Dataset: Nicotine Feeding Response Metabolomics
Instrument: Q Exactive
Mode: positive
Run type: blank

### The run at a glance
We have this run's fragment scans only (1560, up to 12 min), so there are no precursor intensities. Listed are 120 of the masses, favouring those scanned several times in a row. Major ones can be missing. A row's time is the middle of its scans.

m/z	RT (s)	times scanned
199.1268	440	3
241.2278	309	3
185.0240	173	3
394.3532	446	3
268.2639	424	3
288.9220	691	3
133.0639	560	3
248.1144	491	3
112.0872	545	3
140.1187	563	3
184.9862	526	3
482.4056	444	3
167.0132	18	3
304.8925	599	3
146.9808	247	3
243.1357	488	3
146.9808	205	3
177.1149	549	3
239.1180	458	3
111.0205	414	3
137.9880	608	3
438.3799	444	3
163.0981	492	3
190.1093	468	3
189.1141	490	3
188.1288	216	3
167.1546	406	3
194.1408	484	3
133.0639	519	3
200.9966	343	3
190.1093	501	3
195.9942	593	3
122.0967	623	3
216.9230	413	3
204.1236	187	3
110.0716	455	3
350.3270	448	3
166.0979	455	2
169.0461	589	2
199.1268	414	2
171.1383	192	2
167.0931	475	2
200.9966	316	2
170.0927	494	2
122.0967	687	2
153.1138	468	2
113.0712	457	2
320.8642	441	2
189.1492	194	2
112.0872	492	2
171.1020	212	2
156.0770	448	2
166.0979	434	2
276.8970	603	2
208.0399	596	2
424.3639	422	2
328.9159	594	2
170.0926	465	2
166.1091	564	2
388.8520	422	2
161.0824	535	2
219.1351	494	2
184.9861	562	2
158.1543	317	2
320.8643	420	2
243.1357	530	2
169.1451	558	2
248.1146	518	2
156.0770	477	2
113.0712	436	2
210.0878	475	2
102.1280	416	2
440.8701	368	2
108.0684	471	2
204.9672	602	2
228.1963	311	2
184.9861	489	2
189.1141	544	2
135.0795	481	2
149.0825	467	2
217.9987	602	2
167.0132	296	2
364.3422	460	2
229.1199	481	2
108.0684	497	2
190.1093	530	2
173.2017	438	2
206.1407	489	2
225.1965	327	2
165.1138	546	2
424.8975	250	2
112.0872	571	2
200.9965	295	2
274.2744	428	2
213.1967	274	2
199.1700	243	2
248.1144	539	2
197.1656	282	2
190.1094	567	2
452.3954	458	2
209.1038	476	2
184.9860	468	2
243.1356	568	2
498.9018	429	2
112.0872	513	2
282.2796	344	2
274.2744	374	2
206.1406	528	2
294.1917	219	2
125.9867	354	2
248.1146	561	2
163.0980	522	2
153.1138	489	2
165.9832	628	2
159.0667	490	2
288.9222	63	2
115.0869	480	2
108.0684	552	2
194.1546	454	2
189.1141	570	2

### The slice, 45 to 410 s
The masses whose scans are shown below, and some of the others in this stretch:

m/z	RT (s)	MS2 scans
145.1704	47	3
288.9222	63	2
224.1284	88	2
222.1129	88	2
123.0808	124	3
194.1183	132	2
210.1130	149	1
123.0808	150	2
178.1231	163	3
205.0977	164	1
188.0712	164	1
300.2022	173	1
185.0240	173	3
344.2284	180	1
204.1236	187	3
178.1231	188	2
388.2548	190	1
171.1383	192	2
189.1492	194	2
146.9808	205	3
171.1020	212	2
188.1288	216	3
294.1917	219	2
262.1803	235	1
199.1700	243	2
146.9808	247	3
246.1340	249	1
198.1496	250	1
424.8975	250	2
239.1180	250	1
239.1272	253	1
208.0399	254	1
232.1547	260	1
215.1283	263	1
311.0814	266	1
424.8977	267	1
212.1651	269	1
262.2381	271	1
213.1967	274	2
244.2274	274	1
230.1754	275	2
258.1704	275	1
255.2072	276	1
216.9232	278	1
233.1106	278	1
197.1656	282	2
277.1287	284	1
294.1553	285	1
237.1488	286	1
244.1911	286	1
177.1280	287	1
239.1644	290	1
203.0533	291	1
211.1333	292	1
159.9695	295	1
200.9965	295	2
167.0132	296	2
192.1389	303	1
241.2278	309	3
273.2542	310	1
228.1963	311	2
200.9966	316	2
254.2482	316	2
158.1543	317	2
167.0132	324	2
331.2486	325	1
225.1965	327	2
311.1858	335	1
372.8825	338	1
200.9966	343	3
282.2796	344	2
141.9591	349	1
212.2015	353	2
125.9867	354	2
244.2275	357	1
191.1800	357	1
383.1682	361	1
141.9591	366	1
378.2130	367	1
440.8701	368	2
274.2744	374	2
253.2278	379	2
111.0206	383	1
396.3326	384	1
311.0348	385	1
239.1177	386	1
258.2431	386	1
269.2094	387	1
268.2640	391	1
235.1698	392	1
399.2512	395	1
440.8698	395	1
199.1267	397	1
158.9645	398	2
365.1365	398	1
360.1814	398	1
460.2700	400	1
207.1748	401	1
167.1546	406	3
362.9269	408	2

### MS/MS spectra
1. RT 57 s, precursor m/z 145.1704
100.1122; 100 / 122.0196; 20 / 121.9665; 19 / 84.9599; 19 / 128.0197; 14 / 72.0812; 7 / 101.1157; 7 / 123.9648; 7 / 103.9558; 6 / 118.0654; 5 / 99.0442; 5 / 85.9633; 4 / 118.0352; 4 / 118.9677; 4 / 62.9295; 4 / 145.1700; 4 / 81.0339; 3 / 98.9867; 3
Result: Likely formula C8H20N2 ([M+H]+, ion C8H21N2+). (p = 0.92). Class: Organonitrogen compounds.
Peak formulas, by exact mass: 145.1700 C8H21N2+ (precursor) | 100.1122 C6H14N+ (loss of C2H7N) | 72.0812 C4H10N+ (loss of C4H11N)

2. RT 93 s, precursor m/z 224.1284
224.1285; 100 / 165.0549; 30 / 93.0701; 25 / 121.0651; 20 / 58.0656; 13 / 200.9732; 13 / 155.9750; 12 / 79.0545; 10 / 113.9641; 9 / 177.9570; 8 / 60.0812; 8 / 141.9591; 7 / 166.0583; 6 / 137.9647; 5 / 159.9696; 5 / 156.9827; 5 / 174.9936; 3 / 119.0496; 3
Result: Ion formula C12H18NO3+; adduct and structure open. (p = 1.00).
Peak formulas, by exact mass: 224.1285 C12H18NO3+ (precursor) | 165.0549 C9H9O3+ (loss of C3H9N) | 121.0651 C8H9O+ | 119.0496 C8H7O+ | 93.0701 C7H9+ | 79.0545 C6H7+ | 60.0812 C3H10N+ | 58.0656 C3H8N+

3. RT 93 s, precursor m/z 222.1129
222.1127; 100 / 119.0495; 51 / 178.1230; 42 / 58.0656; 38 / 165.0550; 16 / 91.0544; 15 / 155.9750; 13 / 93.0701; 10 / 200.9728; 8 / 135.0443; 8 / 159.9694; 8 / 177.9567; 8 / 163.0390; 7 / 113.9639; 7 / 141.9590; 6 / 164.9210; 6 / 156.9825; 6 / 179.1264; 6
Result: Ion formula C12H16NO3+; adduct and structure open. (p = 1.00).
Peak formulas, by exact mass: 222.1127 C12H16NO3+ (precursor) | 178.1230 C11H16NO+ (loss of CO2) | 165.0550 C9H9O3+ (loss of C3H7N) | 163.0390 C9H7O3+ (loss of C3H9N) | 135.0443 C8H7O2+ (loss of C4H9NO) | 119.0495 C8H7O+ | 93.0701 C7H9+ | 91.0544 C7H7+ | 58.0656 C3H8N+

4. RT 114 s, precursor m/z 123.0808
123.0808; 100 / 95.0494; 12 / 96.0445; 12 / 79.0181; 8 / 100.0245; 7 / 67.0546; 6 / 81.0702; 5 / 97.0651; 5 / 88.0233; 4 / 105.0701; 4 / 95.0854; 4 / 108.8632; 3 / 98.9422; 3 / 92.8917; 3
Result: Likely formula C8H10O ([M+H]+, ion C8H11O+). (p = 0.95).
Peak formulas, by exact mass: 123.0808 C8H11O+ (precursor) | 105.0701 C8H9+ (loss of H2O) | 97.0651 C6H9O+ (loss of C2H2) | 95.0854 C7H11+ (loss of CO) | 95.0494 C6H7O+ (loss of C2H4) | 81.0702 C6H9+ (loss of C2H2O) | 79.0181 C5H3O+ (loss of C3H8) | 67.0546 C5H7+ (loss of C3H4O)

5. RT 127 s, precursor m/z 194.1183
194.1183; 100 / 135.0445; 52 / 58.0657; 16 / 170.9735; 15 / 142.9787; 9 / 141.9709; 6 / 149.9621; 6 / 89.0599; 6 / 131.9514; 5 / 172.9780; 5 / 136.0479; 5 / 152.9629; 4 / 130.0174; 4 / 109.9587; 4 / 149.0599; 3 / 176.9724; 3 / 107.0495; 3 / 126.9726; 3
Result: Ion formula C11H16NO2+; adduct and structure open. (p = 0.99).
Peak formulas, by exact mass: 194.1183 C11H16NO2+ (precursor) | 149.0599 C9H9O2+ (loss of C2H7N) | 135.0445 C8H7O2+ (loss of C3H9N) | 107.0495 C7H7O+ (loss of C4H9NO) | 58.0657 C3H8N+
Structure candidates, most likely first: 4-[2-(methylamino)propyl]benzoic acid, CNC(C)Cc1ccc(C(=O)O)cc1 as [M+H]+: 6% | 3,4-Methylenedioxy-N-methylamphetamine (MDMA), CNC(C)Cc1ccc2c(c1)OCO2 as [M+H]+: 6% | (4-carboxyphenyl)methyl-trimethylazanium, C[N+](C)(C)Cc1ccc(C(=O)O)cc1 as [M]+: 5% | something else: 83%

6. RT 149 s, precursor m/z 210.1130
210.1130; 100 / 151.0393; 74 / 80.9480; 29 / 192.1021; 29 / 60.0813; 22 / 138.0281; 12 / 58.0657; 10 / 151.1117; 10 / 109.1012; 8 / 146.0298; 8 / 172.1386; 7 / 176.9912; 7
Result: Ion formula C11H16NO3+; adduct and structure open. (p = 0.99).
Peak formulas, by exact mass: 210.1130 C11H16NO3+ (precursor) | 192.1021 C11H14NO2+ (loss of H2O) | 151.1117 C10H15O+ (loss of CHNO2) | 151.0393 C8H7O3+ (loss of C3H9N) | 109.1012 C8H13+ | 60.0813 C3H10N+ | 58.0657 C3H8N+

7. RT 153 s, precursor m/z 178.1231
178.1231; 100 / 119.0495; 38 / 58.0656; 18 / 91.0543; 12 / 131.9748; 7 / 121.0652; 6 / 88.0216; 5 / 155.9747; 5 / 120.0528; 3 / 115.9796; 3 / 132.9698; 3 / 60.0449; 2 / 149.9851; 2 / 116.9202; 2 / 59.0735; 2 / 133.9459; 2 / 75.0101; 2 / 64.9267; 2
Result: Ion formula C11H16NO+; adduct and structure open. (p = 1.00).
Peak formulas, by exact mass: 178.1231 C11H16NO+ (precursor) | 121.0652 C8H9O+ (loss of C3H7N) | 119.0495 C8H7O+ (loss of C3H9N) | 91.0543 C7H7+ (loss of C4H9NO) | 60.0449 C2H6NO+ | 58.0656 C3H8N+
Structure candidates for C11H16NO [M]+, most likely first: (3-formylphenyl)methyl-trimethylazanium, C[N+](C)(C)Cc1cccc(C=O)c1: 34% | (2-formylphenyl)methyl-trimethylazanium, C[N+](C)(C)Cc1ccccc1C=O: 27% | trimethyl(phenacyl)azanium, C[N+](C)(C)CC(=O)c1ccccc1: 16% | (4-formylphenyl)methyl-trimethylazanium, C[N+](C)(C)Cc1ccc(C=O)cc1: 4% | something else: 19%

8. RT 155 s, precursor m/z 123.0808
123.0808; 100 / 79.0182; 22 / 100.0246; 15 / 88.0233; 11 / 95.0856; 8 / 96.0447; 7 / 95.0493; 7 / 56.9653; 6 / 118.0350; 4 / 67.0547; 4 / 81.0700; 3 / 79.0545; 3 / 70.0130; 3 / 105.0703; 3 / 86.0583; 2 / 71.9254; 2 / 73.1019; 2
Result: Likely formula C8H10O ([M+H]+, ion C8H11O+). (p = 0.95).
Peak formulas, by exact mass: 123.0808 C8H11O+ (precursor) | 105.0703 C8H9+ (loss of H2O) | 95.0856 C7H11+ (loss of CO) | 95.0493 C6H7O+ (loss of C2H4) | 81.0700 C6H9+ (loss of C2H2O) | 79.0545 C6H7+ (loss of C2H4O) | 79.0182 C5H3O+ (loss of C3H8) | 67.0547 C5H7+ (loss of C3H4O)

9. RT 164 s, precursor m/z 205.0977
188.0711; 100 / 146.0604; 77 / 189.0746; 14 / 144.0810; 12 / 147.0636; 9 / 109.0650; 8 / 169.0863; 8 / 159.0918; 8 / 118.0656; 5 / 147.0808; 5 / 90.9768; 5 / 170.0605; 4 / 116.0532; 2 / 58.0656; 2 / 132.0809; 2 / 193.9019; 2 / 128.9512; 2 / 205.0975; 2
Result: [M+H]+ of Tryptophan (C11H12N2O2); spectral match. NC(Cc1c[nH]c2ccccc12)C(=O)O Could also be O=C(O)CNCc1c[nH]c2ccccc12.
Peak formulas, by exact mass: 205.0975 C11H13N2O2+ (precursor) | 188.0711 C11H10NO2+ (loss of NH3) | 170.0605 C11H8NO+ (loss of H2O + NH3) | 159.0918 C10H11N2+ (loss of CH2O2) | 146.0604 C9H8NO+ (loss of C2H5NO) | 144.0810 C10H10N+ (loss of CH3NO2) | 132.0809 C9H10N+ (loss of C2H3NO2) | 118.0656 C8H8N+ (loss of C3H5NO2)

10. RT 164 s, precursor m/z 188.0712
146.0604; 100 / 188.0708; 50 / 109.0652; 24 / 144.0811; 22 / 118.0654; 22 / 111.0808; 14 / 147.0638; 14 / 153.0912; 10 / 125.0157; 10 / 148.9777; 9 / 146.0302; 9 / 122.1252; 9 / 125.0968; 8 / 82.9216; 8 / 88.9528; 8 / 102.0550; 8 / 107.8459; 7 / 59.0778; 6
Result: Appears at about the same time as scan 9, and together they fit one molecule, C11H12N2O2, as [M+H]+ there and [M+H-NH3]+ here. So this ion is probably C11H10NO2+.
Peak formulas, by exact mass: 188.0708 C11H10NO2+ (precursor) | 146.0604 C9H8NO+ (loss of C2H2O) | 144.0811 C10H10N+ (loss of CO2) | 118.0654 C8H8N+ (loss of C3H2O2)

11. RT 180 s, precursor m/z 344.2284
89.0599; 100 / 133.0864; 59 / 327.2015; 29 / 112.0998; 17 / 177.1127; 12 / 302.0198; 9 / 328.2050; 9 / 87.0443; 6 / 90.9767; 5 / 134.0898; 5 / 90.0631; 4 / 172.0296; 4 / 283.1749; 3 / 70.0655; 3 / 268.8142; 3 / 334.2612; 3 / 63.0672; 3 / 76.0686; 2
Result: heptaethylene glycol, OCCOCCOCCOCCOCCOCCOCCO; C14H30O8, [M+NH4]+. No standard was run. (p = 0.94). Class: Organooxygen compounds.
Peak formulas, by exact mass: 327.2015 C14H31O8+ (loss of NH3) | 177.1127 C8H17O4+ from *CCOCCOCCOCCO | 133.0864 C6H13O3+ from *CCOCCOCCO | 89.0599 C4H9O2+ from *CCOCCO | 87.0443 C4H7O2+
Structure candidates for C14H30O8 [M+NH4]+, most likely first: heptaethylene glycol, OCCOCCOCCOCCOCCOCCOCCO: 94% | something else: 6%

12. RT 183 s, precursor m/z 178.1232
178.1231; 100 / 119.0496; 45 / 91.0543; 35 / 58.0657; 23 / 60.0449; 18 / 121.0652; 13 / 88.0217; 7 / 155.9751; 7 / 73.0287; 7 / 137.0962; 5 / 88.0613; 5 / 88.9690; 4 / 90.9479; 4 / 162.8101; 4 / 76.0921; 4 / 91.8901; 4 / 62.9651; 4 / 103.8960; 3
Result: Likely formula C11H15NO ([M+H]+, ion C11H16NO+). (p = 0.96).
Peak formulas, by exact mass: 178.1231 C11H16NO+ (precursor) | 137.0962 C9H13O+ (loss of C2H3N) | 121.0652 C8H9O+ (loss of C3H7N) | 119.0496 C8H7O+ (loss of C3H9N) | 91.0543 C7H7+ (loss of C4H9NO) | 60.0449 C2H6NO+ | 58.0657 C3H8N+

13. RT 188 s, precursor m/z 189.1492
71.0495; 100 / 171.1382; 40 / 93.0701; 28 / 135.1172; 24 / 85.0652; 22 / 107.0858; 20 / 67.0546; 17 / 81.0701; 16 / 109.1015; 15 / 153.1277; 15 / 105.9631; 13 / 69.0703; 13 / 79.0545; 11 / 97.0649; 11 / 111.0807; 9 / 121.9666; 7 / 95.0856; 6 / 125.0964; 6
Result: Likely formula C10H20O3 ([M+H]+, ion C10H21O3+). (p = 0.95).
Peak formulas, by exact mass: 171.1382 C10H19O2+ (loss of H2O) | 153.1277 C10H17O+ (loss of 2 H2O) | 135.1172 C10H15+ (loss of 3 H2O) | 125.0964 C8H13O+ | 111.0807 C7H11O+ | 109.1015 C8H13+ | 107.0858 C8H11+ | 97.0649 C6H9O+ | 95.0856 C7H11+ | 93.0701 C7H9+ | 85.0652 C5H9O+ | 81.0701 C6H9+ | 79.0545 C6H7+ | 71.0495 C4H7O+ | 69.0703 C5H9+ | 67.0546 C5H7+
Structure candidates for C10H20O3 [M+H]+, most likely first: 10-Hydroxydecanoic acid, O=C(O)CCCCCCCCCO: 6% | 2,6-Dimethyl-7-octene-2,3,6-triol, C=CC(C)(O)CCC(O)C(C)(C)O: 4% | something else: 90%

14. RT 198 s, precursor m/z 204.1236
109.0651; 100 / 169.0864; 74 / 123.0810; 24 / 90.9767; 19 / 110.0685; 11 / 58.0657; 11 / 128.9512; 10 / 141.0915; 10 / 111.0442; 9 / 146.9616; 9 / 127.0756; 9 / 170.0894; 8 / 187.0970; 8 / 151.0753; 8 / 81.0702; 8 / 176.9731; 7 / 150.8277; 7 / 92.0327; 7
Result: Likely formula C9H14O4 ([M+NH4]+, ion C9H18NO4+). (p = 0.95).
Peak formulas, by exact mass: 187.0970 C9H15O4+ (loss of NH3) | 169.0864 C9H13O3+ (loss of H2O + NH3) | 151.0753 C9H11O2+ (loss of 2 H2O + NH3) | 141.0915 C8H13O2+ (loss of CH5NO2) | 127.0756 C7H11O2+ (loss of C2H7NO2) | 123.0810 C8H11O+ | 111.0442 C6H7O2+ | 109.0651 C7H9O+ | 81.0702 C6H9+
Structure candidates for C9H14O4 [M+NH4]+, most likely first: 3-(2,2-dimethyl-5-oxooxolan-3-yl)propanoic acid, CC1(C)OC(=O)CC1CCC(=O)O: 6% | 3-hydroxy-5,5-dimethyl-3-(2-oxopropyl)oxolan-2-one, CC(=O)CC1(O)CC(C)(C)OC1=O: 4% | something else: 90%

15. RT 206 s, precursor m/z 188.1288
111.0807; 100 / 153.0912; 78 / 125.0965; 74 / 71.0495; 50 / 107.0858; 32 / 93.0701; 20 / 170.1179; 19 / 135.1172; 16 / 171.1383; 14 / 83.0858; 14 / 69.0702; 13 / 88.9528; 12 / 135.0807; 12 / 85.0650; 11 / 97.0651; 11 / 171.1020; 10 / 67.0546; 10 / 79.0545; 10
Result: Ion formula C9H18NO3+; adduct and structure open. (p = 1.00).
Peak formulas, by exact mass: 171.1020 C9H15O3+ (loss of NH3) | 170.1179 C9H16NO2+ (loss of H2O) | 153.0912 C9H13O2+ (loss of H2O + NH3) | 135.0807 C9H11O+ (loss of 2 H2O + NH3) | 125.0965 C8H13O+ (loss of CH5NO2) | 111.0807 C7H11O+ (loss of C2H7NO2) | 107.0858 C8H11+ | 97.0651 C6H9O+ (loss of C3H9NO2) | 93.0701 C7H9+ | 85.0650 C5H9O+ | 83.0858 C6H11+ | 79.0545 C6H7+ | 71.0495 C4H7O+ | 69.0702 C5H9+ | 67.0546 C5H7+

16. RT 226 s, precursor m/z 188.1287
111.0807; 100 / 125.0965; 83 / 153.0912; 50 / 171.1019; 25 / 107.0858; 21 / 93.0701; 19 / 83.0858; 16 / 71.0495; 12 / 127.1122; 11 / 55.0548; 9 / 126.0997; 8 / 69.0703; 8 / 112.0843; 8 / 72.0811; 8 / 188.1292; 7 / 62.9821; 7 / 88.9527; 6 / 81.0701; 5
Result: Likely formula C9H14O3 ([M+NH4]+, ion C9H18NO3+). (p = 0.92). Class: Lactones.
Peak formulas, by exact mass: 188.1292 C9H18NO3+ (precursor) | 171.1019 C9H15O3+ (loss of NH3) | 153.0912 C9H13O2+ (loss of H2O + NH3) | 127.1122 C8H15O+ (loss of CH3NO2) | 125.0965 C8H13O+ (loss of CH5NO2) | 111.0807 C7H11O+ (loss of C2H7NO2) | 107.0858 C8H11+ | 93.0701 C7H9+ | 83.0858 C6H11+ | 81.0701 C6H9+ | 71.0495 C4H7O+ | 69.0703 C5H9+ | 55.0548 C4H7+
Structure candidates for C9H14O3 [M+NH4]+, most likely first: 5-acetyl-4,4,5-trimethyloxolan-2-one, CC(=O)C1(C)OC(=O)CC1(C)C: 6% | 7-acetyl-7-methyloxepan-2-one, CC(=O)C1(C)CCCCC(=O)O1: 4% | something else: 90%

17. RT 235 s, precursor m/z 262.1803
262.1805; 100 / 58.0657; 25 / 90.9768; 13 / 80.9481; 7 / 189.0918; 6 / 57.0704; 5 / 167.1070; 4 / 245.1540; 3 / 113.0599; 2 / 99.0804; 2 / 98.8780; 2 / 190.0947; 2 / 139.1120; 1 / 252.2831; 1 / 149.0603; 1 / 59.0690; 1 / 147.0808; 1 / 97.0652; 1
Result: Ion formula C16H24NO2+; adduct and structure open. (p = 0.99).
Peak formulas, by exact mass: 262.1805 C16H24NO2+ (precursor) | 245.1540 C16H21O2+ (loss of NH3) | 189.0918 C12H13O2+ (loss of C4H11N) | 167.1070 C10H15O2+ (loss of C6H9N) | 149.0603 C9H9O2+ | 147.0808 C10H11O+ | 139.1120 C9H15O+ | 113.0599 C6H9O2+ | 99.0804 C6H11O+ | 97.0652 C6H9O+ | 58.0657 C3H8N+ | 57.0704 C4H9+

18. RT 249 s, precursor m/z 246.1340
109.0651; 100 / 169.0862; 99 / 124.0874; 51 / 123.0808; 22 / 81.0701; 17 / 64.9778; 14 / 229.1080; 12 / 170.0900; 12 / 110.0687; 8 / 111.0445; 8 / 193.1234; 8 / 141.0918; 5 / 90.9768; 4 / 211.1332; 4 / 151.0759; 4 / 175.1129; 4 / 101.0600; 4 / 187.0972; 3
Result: Likely formula C11H16O5 ([M+NH4]+, ion C11H20NO5+). (p = 0.99).
Peak formulas, by exact mass: 229.1080 C11H17O5+ (loss of NH3) | 169.0862 C9H13O3+ (loss of C2H7NO2) | 141.0918 C8H13O2+ | 123.0808 C8H11O+ | 111.0445 C6H7O2+ | 109.0651 C7H9O+ | 81.0701 C6H9+

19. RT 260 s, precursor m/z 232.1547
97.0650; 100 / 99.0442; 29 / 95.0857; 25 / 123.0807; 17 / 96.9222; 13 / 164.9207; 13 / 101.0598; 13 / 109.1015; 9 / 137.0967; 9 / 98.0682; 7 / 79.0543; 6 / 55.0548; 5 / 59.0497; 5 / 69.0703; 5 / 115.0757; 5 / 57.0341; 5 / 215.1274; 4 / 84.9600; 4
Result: Likely formula C11H18O4 ([M+NH4]+, ion C11H22NO4+). (p = 0.93).
Peak formulas, by exact mass: 137.0967 C9H13O+ | 123.0807 C8H11O+ | 115.0757 C6H11O2+ | 109.1015 C8H13+ | 101.0598 C5H9O2+ | 99.0442 C5H7O2+ | 97.0650 C6H9O+ | 95.0857 C7H11+ | 79.0543 C6H7+ | 69.0703 C5H9+ | 59.0497 C3H7O+ | 57.0341 C3H5O+ | 55.0548 C4H7+

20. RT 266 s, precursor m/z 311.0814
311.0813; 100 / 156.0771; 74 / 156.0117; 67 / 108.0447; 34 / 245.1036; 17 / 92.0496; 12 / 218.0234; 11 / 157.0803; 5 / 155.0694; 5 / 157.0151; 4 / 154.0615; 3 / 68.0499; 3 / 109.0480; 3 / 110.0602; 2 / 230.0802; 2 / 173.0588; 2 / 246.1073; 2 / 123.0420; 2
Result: [M+H]+, C12H14N4O4S, c1(S(=O)(=O)Nc2cc(OC)nc(OC)n2)ccc(N)cc1, Sulfadimethoxine [level 2] The isomer Sulfadoxine (COc1ncnc(NS(=O)(=O)c2ccc(N)cc2)c1OC) fits about as well. Belongs to Benzenoids / Benzene and substituted derivatives.
Peak formulas, by exact mass: 311.0813 C12H15N4O4S+ (precursor) | 245.1036 C12H13N4O2+ (loss of H2O2S) | 218.0234 C6H8N3O4S+ (loss of C6H7N) | 156.0771 C6H10N3O2+ | 156.0117 C6H6NO2S+ | 154.0615 C6H8N3O2+ | 110.0602 C6H8NO+ | 108.0447 C6H6NO+ | 92.0496 C6H6N+

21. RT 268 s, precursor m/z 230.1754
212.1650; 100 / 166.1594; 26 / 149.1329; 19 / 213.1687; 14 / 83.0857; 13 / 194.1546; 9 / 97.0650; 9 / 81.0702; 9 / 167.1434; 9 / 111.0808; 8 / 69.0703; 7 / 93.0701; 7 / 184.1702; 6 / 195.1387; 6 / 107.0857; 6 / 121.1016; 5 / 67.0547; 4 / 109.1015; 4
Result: Likely formula C12H23NO3 ([M+H]+, ion C12H24NO3+). (p = 0.96). Class: Fatty Acyls.
Peak formulas, by exact mass: 212.1650 C12H22NO2+ (loss of H2O) | 195.1387 C12H19O2+ (loss of H2O + NH3) | 194.1546 C12H20NO+ (loss of 2 H2O) | 184.1702 C11H22NO+ (loss of CH2O2) | 167.1434 C11H19O+ (loss of CH5NO2) | 166.1594 C11H20N+ (loss of CH2O2 + H2O) | 149.1329 C11H17+ | 121.1016 C9H13+ | 111.0808 C7H11O+ | 109.1015 C8H13+ | 107.0857 C8H11+ | 97.0650 C6H9O+ | 93.0701 C7H9+ | 83.0857 C6H11+ | 81.0702 C6H9+ | 69.0703 C5H9+ | 67.0547 C5H7+
Structure candidates for C12H23NO3 [M+H]+, most likely first: 12-amino-12-oxododecanoic acid, NC(=O)CCCCCCCCCCC(=O)O (in silico): 21% | something else: 79%

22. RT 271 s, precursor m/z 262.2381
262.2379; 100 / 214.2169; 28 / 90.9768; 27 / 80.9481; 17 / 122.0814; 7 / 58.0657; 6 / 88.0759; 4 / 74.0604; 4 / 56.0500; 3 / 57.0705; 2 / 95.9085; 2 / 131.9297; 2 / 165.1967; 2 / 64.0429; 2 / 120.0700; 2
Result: Ion formula C14H32NO3+; adduct and structure open. (p = 0.94). Class: Organonitrogen compounds.
Peak formulas, by exact mass: 262.2379 C14H32NO3+ (precursor) | 214.2169 C13H28NO+ (loss of CH4O2) | 122.0814 C4H12NO3+ | 88.0759 C4H10NO+ | 74.0604 C3H8NO+ | 58.0657 C3H8N+ | 57.0705 C4H9+ | 56.0500 C3H6N+
Structure candidates for C14H32NO3 [M]+, most likely first: CCCCCCCCCC[N+](O)(CCO)CCO (in silico): 15% | something else: 85%

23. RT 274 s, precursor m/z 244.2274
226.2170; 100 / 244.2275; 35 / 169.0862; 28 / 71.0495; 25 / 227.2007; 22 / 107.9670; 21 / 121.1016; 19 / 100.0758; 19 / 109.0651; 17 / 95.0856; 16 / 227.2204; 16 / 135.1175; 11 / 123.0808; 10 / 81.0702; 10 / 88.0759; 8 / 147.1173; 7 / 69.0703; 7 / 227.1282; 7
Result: Ion formula C14H30NO2+; adduct and structure open. (p = 0.99).
Peak formulas, by exact mass: 244.2275 C14H30NO2+ (precursor) | 227.2007 C14H27O2+ (loss of NH3) | 226.2170 C14H28NO+ (loss of H2O) | 123.0808 C8H11O+ | 121.1016 C9H13+ | 109.0651 C7H9O+ | 100.0758 C5H10NO+ | 95.0856 C7H11+ | 88.0759 C4H10NO+ | 81.0702 C6H9+ | 71.0495 C4H7O+ | 69.0703 C5H9+

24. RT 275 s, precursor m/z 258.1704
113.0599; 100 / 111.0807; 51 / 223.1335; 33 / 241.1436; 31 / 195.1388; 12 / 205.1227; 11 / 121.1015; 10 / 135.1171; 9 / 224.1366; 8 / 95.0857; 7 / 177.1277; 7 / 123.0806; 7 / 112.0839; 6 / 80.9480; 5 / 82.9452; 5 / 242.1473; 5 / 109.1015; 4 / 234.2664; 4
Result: Likely formula C13H20O4 ([M+NH4]+, ion C13H24NO4+). (p = 0.97). Class: Lactones.
Peak formulas, by exact mass: 241.1436 C13H21O4+ (loss of NH3) | 223.1335 C13H19O3+ (loss of H2O + NH3) | 205.1227 C13H17O2+ (loss of 2 H2O + NH3) | 195.1388 C12H19O2+ (loss of CH5NO2) | 177.1277 C12H17O+ | 135.1171 C10H15+ | 123.0806 C8H11O+ | 121.1015 C9H13+ | 113.0599 C6H9O2+ | 111.0807 C7H11O+ | 109.1015 C8H13+ | 95.0857 C7H11+

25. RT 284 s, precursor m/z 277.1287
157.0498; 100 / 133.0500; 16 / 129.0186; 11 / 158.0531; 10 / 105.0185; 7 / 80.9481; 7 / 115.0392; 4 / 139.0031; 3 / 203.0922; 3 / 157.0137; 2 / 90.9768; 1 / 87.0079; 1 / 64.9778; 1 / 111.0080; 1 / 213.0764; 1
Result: Putatively Triethyl citrate (C12H20O7, [M+H]+): CCOC(=O)CC(O)(CC(=O)OCC)C(=O)OCC. Belongs to Organic acids and derivatives > Carboxylic acids and derivatives.
Peak formulas, by exact mass: 213.0764 C10H13O5+ | 203.0922 C9H15O5+ (loss of C3H6O2) | 157.0498 C7H9O4+ | 133.0500 C5H9O4+ | 129.0186 C5H5O4+ | 115.0392 C5H7O3+ | 111.0080 C5H3O3+ | 105.0185 C3H5O4+ | 87.0079 C3H3O3+

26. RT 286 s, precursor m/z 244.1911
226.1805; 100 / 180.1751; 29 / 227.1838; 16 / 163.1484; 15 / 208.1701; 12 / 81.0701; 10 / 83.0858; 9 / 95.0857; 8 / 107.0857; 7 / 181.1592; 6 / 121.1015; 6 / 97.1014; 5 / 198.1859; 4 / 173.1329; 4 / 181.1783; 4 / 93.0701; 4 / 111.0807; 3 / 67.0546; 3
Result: Likely formula C13H25NO3 ([M+H]+, ion C13H26NO3+). (p = 0.98). Class: Fatty Acyls.
Peak formulas, by exact mass: 226.1805 C13H24NO2+ (loss of H2O) | 208.1701 C13H22NO+ (loss of 2 H2O) | 198.1859 C12H24NO+ (loss of CH2O2) | 181.1592 C12H21O+ (loss of CH5NO2) | 180.1751 C12H22N+ (loss of CH2O2 + H2O) | 173.1329 C13H17+ | 163.1484 C12H19+ | 121.1015 C9H13+ | 107.0857 C8H11+ | 97.1014 C7H13+ | 95.0857 C7H11+ | 83.0858 C6H11+ | 81.0701 C6H9+
Structure candidates for C13H25NO3 [M+H]+, most likely first: 13-amino-13-oxotridecanoic acid, NC(=O)CCCCCCCCCCCC(=O)O (in silico): 21% | something else: 79%

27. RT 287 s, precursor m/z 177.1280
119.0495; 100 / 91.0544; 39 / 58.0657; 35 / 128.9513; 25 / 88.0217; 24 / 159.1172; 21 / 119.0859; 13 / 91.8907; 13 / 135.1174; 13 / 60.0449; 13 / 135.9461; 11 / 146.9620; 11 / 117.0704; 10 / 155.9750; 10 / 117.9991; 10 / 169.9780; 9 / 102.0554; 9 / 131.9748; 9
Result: Ion formula C12H17O+; adduct and structure open. (p = 0.98).
Peak formulas, by exact mass: 159.1172 C12H15+ (loss of H2O) | 135.1174 C10H15+ (loss of C2H2O) | 119.0859 C9H11+ (loss of C3H6O) | 119.0495 C8H7O+ (loss of C4H10) | 117.0704 C9H9+ (loss of C3H8O) | 91.0544 C7H7+ (loss of C5H10O)

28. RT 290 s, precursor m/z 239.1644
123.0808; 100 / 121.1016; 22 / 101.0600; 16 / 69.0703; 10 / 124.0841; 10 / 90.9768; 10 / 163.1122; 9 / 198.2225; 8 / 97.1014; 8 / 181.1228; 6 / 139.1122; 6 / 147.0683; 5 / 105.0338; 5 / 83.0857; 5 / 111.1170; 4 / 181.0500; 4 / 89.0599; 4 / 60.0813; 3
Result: Likely formula C14H22O3 ([M+H]+, ion C14H23O3+). (p = 0.92).
Peak formulas, by exact mass: 181.1228 C11H17O2+ (loss of C3H6O) | 163.1122 C11H15O+ (loss of C3H8O2) | 139.1122 C9H15O+ | 123.0808 C8H11O+ | 121.1016 C9H13+ | 111.1170 C8H15+ | 105.0338 C7H5O+ | 101.0600 C5H9O2+ | 97.1014 C7H13+ | 83.0857 C6H11+ | 69.0703 C5H9+

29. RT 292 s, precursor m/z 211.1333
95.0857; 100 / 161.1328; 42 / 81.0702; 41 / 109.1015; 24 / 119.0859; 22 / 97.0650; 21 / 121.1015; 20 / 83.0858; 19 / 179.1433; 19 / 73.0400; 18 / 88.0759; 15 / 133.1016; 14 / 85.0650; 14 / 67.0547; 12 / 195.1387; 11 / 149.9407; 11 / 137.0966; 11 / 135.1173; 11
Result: Ion formula C12H19O3+; adduct and structure open. (p = 1.00).
Peak formulas, by exact mass: 137.0966 C9H13O+ (loss of C3H6O2) | 135.1173 C10H15+ (loss of C2H4O3) | 133.1016 C10H13+ (loss of C2H6O3) | 121.1015 C9H13+ (loss of C3H6O3) | 119.0859 C9H11+ (loss of C3H8O3) | 109.1015 C8H13+ | 97.0650 C6H9O+ | 95.0857 C7H11+ | 85.0650 C5H9O+ | 83.0858 C6H11+ | 81.0702 C6H9+ | 67.0547 C5H7+

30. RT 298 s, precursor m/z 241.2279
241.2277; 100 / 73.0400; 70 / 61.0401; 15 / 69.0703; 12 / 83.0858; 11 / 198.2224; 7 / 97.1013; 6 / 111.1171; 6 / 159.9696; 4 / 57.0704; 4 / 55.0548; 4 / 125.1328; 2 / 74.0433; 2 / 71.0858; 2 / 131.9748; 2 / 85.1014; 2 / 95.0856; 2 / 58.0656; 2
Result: Likely formula C14H28N2O ([M+H]+, ion C14H29N2O+). (p = 0.90).
Peak formulas, by exact mass: 241.2277 C14H29N2O+ (precursor) | 198.2224 C13H28N+ (loss of HNCO) | 111.1171 C8H15+ | 97.1013 C7H13+ | 83.0858 C6H11+ | 73.0400 C2H5N2O+ | 69.0703 C5H9+ | 57.0704 C4H9+ | 55.0548 C4H7+
Structure candidates for C14H28N2O [M+H]+, most likely first: 4-undecylimidazolidin-2-one, CCCCCCCCCCCC1CNC(=O)N1: 8% | 5,5-dipentyl-1,3-diazinan-2-one, CCCCCC1(CCCCC)CNC(=O)NC1: 7% | 4,5,6-tri(propan-2-yl)-1,3-diazepan-2-one, CC(C)C1CNC(=O)NC(C(C)C)C1C(C)C: 4% | CCCCCC1(CCCCC)CCNC(=O)N1 (in silico): 3% | something else: 78%

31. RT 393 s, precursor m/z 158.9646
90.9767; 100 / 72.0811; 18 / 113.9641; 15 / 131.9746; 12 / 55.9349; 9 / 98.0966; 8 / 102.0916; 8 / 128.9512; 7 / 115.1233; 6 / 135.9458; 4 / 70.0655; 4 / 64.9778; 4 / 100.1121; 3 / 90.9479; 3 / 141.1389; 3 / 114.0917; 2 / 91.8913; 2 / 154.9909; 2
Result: Reads as salt cluster ion. This scan alone may not settle the call. (p = 0.78)

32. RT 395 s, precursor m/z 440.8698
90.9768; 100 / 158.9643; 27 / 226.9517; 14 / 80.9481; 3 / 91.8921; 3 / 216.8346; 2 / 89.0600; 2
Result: Reads as inorganic or metal-containing ion. (p = 0.80)

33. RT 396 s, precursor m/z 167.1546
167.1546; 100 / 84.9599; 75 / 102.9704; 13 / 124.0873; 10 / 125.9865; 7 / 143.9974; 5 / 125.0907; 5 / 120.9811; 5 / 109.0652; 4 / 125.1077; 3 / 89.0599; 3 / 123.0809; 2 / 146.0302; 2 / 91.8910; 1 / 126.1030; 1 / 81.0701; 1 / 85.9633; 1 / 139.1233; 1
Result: Tentative composition C10H19N2+. The call may need more than this one scan.

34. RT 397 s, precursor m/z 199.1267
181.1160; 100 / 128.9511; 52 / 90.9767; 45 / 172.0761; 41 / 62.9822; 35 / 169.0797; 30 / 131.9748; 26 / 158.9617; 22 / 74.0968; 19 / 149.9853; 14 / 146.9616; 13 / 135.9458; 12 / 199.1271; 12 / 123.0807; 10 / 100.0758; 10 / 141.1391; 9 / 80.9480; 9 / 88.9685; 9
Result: Losses from the precursor: H2O to 181.1160. Low-mass fragments fit 141.1391 C8H17N2+, 74.0968 C4H12N+. No formula scored well. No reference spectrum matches.

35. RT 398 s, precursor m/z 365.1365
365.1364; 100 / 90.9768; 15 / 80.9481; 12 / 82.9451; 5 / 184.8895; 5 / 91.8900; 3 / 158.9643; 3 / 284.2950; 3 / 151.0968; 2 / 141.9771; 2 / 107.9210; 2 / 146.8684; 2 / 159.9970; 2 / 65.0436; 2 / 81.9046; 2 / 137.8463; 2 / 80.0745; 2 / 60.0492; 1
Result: Ion formula C20H22NaO5+; adduct and structure open. Another ion of the same compound would help confirm this.

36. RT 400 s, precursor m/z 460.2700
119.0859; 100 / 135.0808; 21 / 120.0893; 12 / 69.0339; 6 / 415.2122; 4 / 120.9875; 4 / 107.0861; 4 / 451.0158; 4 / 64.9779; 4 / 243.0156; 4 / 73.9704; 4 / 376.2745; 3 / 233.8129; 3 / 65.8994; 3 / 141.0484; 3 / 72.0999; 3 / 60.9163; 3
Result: Low-mass fragments fit 119.0859 C9H11+. No formula scored well. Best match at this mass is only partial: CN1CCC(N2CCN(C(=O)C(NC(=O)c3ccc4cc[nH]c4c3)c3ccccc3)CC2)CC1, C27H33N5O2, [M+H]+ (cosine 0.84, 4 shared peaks).

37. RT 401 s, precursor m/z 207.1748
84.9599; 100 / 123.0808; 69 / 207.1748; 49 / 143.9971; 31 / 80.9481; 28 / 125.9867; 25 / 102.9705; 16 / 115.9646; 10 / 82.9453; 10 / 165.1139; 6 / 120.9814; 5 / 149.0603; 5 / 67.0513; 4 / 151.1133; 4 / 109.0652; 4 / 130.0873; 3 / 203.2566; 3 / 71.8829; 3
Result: Ion formula C14H23O+; adduct and structure open. This scan alone may not settle the call. Some main peaks are unassigned, so the spectrum may be mixed.

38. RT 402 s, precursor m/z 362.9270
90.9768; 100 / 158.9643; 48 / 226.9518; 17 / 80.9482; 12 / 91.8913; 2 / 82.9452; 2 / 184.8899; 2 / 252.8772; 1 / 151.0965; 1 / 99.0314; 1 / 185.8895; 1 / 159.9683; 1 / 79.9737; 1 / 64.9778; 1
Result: Reads as salt cluster ion. (p = 0.94)

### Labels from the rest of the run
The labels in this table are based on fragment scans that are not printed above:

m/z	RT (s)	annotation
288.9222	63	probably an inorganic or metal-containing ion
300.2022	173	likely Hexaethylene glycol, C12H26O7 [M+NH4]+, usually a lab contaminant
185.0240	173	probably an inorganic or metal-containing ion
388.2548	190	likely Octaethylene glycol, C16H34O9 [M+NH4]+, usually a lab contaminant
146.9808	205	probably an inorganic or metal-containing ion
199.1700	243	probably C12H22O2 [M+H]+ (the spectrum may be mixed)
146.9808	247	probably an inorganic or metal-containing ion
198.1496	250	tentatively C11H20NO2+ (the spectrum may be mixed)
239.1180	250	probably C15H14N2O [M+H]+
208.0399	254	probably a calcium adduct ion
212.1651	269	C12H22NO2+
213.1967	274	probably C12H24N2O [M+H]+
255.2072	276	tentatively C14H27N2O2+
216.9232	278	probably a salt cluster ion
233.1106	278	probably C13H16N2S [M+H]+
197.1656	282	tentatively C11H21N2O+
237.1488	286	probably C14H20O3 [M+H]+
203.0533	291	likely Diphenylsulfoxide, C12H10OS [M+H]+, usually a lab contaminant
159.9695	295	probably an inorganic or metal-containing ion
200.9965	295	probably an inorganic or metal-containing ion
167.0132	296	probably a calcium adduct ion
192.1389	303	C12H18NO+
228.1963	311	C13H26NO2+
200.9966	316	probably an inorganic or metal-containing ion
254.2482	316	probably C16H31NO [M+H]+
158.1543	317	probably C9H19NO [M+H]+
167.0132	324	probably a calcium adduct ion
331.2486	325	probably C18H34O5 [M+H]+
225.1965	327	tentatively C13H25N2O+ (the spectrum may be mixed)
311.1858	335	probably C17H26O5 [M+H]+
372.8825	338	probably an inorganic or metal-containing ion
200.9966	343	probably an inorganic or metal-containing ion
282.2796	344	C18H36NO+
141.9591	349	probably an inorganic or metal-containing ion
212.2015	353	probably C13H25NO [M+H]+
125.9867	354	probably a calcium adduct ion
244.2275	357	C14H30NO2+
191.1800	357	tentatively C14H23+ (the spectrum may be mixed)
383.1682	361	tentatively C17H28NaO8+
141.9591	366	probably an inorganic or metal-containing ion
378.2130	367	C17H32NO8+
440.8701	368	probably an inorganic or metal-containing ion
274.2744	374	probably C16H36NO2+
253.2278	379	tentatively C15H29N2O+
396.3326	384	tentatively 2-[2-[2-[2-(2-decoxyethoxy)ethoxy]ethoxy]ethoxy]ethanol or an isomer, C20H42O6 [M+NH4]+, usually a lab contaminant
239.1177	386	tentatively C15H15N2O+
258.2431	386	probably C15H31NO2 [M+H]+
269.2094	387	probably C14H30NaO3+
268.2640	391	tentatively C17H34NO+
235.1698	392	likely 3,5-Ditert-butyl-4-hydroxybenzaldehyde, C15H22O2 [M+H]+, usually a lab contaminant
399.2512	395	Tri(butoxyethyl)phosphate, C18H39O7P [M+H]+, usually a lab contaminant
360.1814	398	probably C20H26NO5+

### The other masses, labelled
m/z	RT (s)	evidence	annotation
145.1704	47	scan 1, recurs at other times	probably C8H20N2 [M+H]+ (perhaps background, or a peak's tail)
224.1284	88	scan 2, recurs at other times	C12H18NO3+ (perhaps background, or a peak's tail)
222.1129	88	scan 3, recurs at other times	C12H16NO3+ (perhaps background, or a peak's tail)
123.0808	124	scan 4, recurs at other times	probably C8H10O [M+H]+ (perhaps background, or a peak's tail)
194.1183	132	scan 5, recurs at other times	C11H16NO2+ (perhaps background, or a peak's tail)
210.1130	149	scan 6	C11H16NO3+
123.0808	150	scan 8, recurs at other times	probably C8H10O [M+H]+ (perhaps background, or a peak's tail)
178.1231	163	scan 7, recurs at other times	C11H16NO+ (perhaps background, or a peak's tail)
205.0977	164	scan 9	putatively Tryptophan or an isomer, C11H12N2O2 [M+H]+
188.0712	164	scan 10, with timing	probably [M+H-NH3]+ of the molecule that gives 205.0977 (putatively Tryptophan or an isomer)
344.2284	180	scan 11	heptaethylene glycol, C14H30O8 [M+NH4]+, usually a lab contaminant
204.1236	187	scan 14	probably C9H14O4 [M+NH4]+
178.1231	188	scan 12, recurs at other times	probably C11H15NO [M+H]+ (perhaps background, or a peak's tail)
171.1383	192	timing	probably [M+H-H2O]+ of the molecule that gives 189.1492 (C10H20O3)
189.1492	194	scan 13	probably C10H20O3 [M+H]+
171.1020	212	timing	probably [M+H]+ of the molecule that gives 188.1288 (C9H14O3)
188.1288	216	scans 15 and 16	probably C9H14O3 [M+NH4]+
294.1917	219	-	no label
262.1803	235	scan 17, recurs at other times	C16H24NO2+ (perhaps background, or a peak's tail)
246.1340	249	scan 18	probably C11H16O5 [M+NH4]+
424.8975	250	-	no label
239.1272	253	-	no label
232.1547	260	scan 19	probably C11H18O4 [M+NH4]+
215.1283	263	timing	probably [M+H]+ of the molecule that gives 232.1547 (C11H18O4)
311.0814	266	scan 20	putatively Sulfadimethoxine or an isomer, C12H14N4O4S [M+H]+, often an added standard
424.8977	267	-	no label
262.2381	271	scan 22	C14H32NO3+
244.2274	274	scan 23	C14H30NO2+
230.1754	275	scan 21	probably C12H23NO3 [M+H]+
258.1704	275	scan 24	probably C13H20O4 [M+NH4]+
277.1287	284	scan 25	putatively Triethyl citrate, C12H20O7 [M+H]+, usually a lab contaminant
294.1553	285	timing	probably [M+NH4]+ of the molecule that gives 277.1287 (putatively Triethyl citrate), usually a lab contaminant
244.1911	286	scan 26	probably C13H25NO3 [M+H]+
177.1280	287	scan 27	C12H17O+
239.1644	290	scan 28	probably C14H22O3 [M+H]+
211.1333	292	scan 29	C12H19O3+
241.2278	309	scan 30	probably C14H28N2O [M+H]+
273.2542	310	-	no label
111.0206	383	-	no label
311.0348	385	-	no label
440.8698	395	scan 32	probably an inorganic or metal-containing ion
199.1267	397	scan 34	no label
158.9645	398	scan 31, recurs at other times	probably a salt cluster ion (perhaps background, or a peak's tail)
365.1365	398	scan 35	probably C20H22NaO5+
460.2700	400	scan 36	no label
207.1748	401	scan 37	probably C14H23O+ (the spectrum may be mixed)
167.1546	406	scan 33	tentatively C10H19N2+
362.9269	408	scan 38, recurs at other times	probably a salt cluster ion (perhaps background, or a peak's tail)

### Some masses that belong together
- At 164 s, 2 masses probably come from one molecule, putatively Tryptophan or an isomer (C11H12N2O2): 205.0977 [M+H]+ and 188.0712 [M+H-NH3]+.
- At 194 s, 2 masses probably come from one molecule, C10H20O3: 189.1492 [M+H]+ and 171.1383 [M+H-H2O]+.
- At 216 s, 2 masses probably come from one molecule, C9H14O3: 188.1288 [M+NH4]+ and 171.1020 [M+H]+.
- At 260 s, 2 masses probably come from one molecule, C11H18O4: 232.1547 [M+NH4]+ and 215.1283 [M+H]+.
- At 284 s, 2 masses probably come from one molecule, putatively Triethyl citrate (C12H20O7), usually a lab contaminant: 277.1287 [M+H]+ and 294.1553 [M+NH4]+.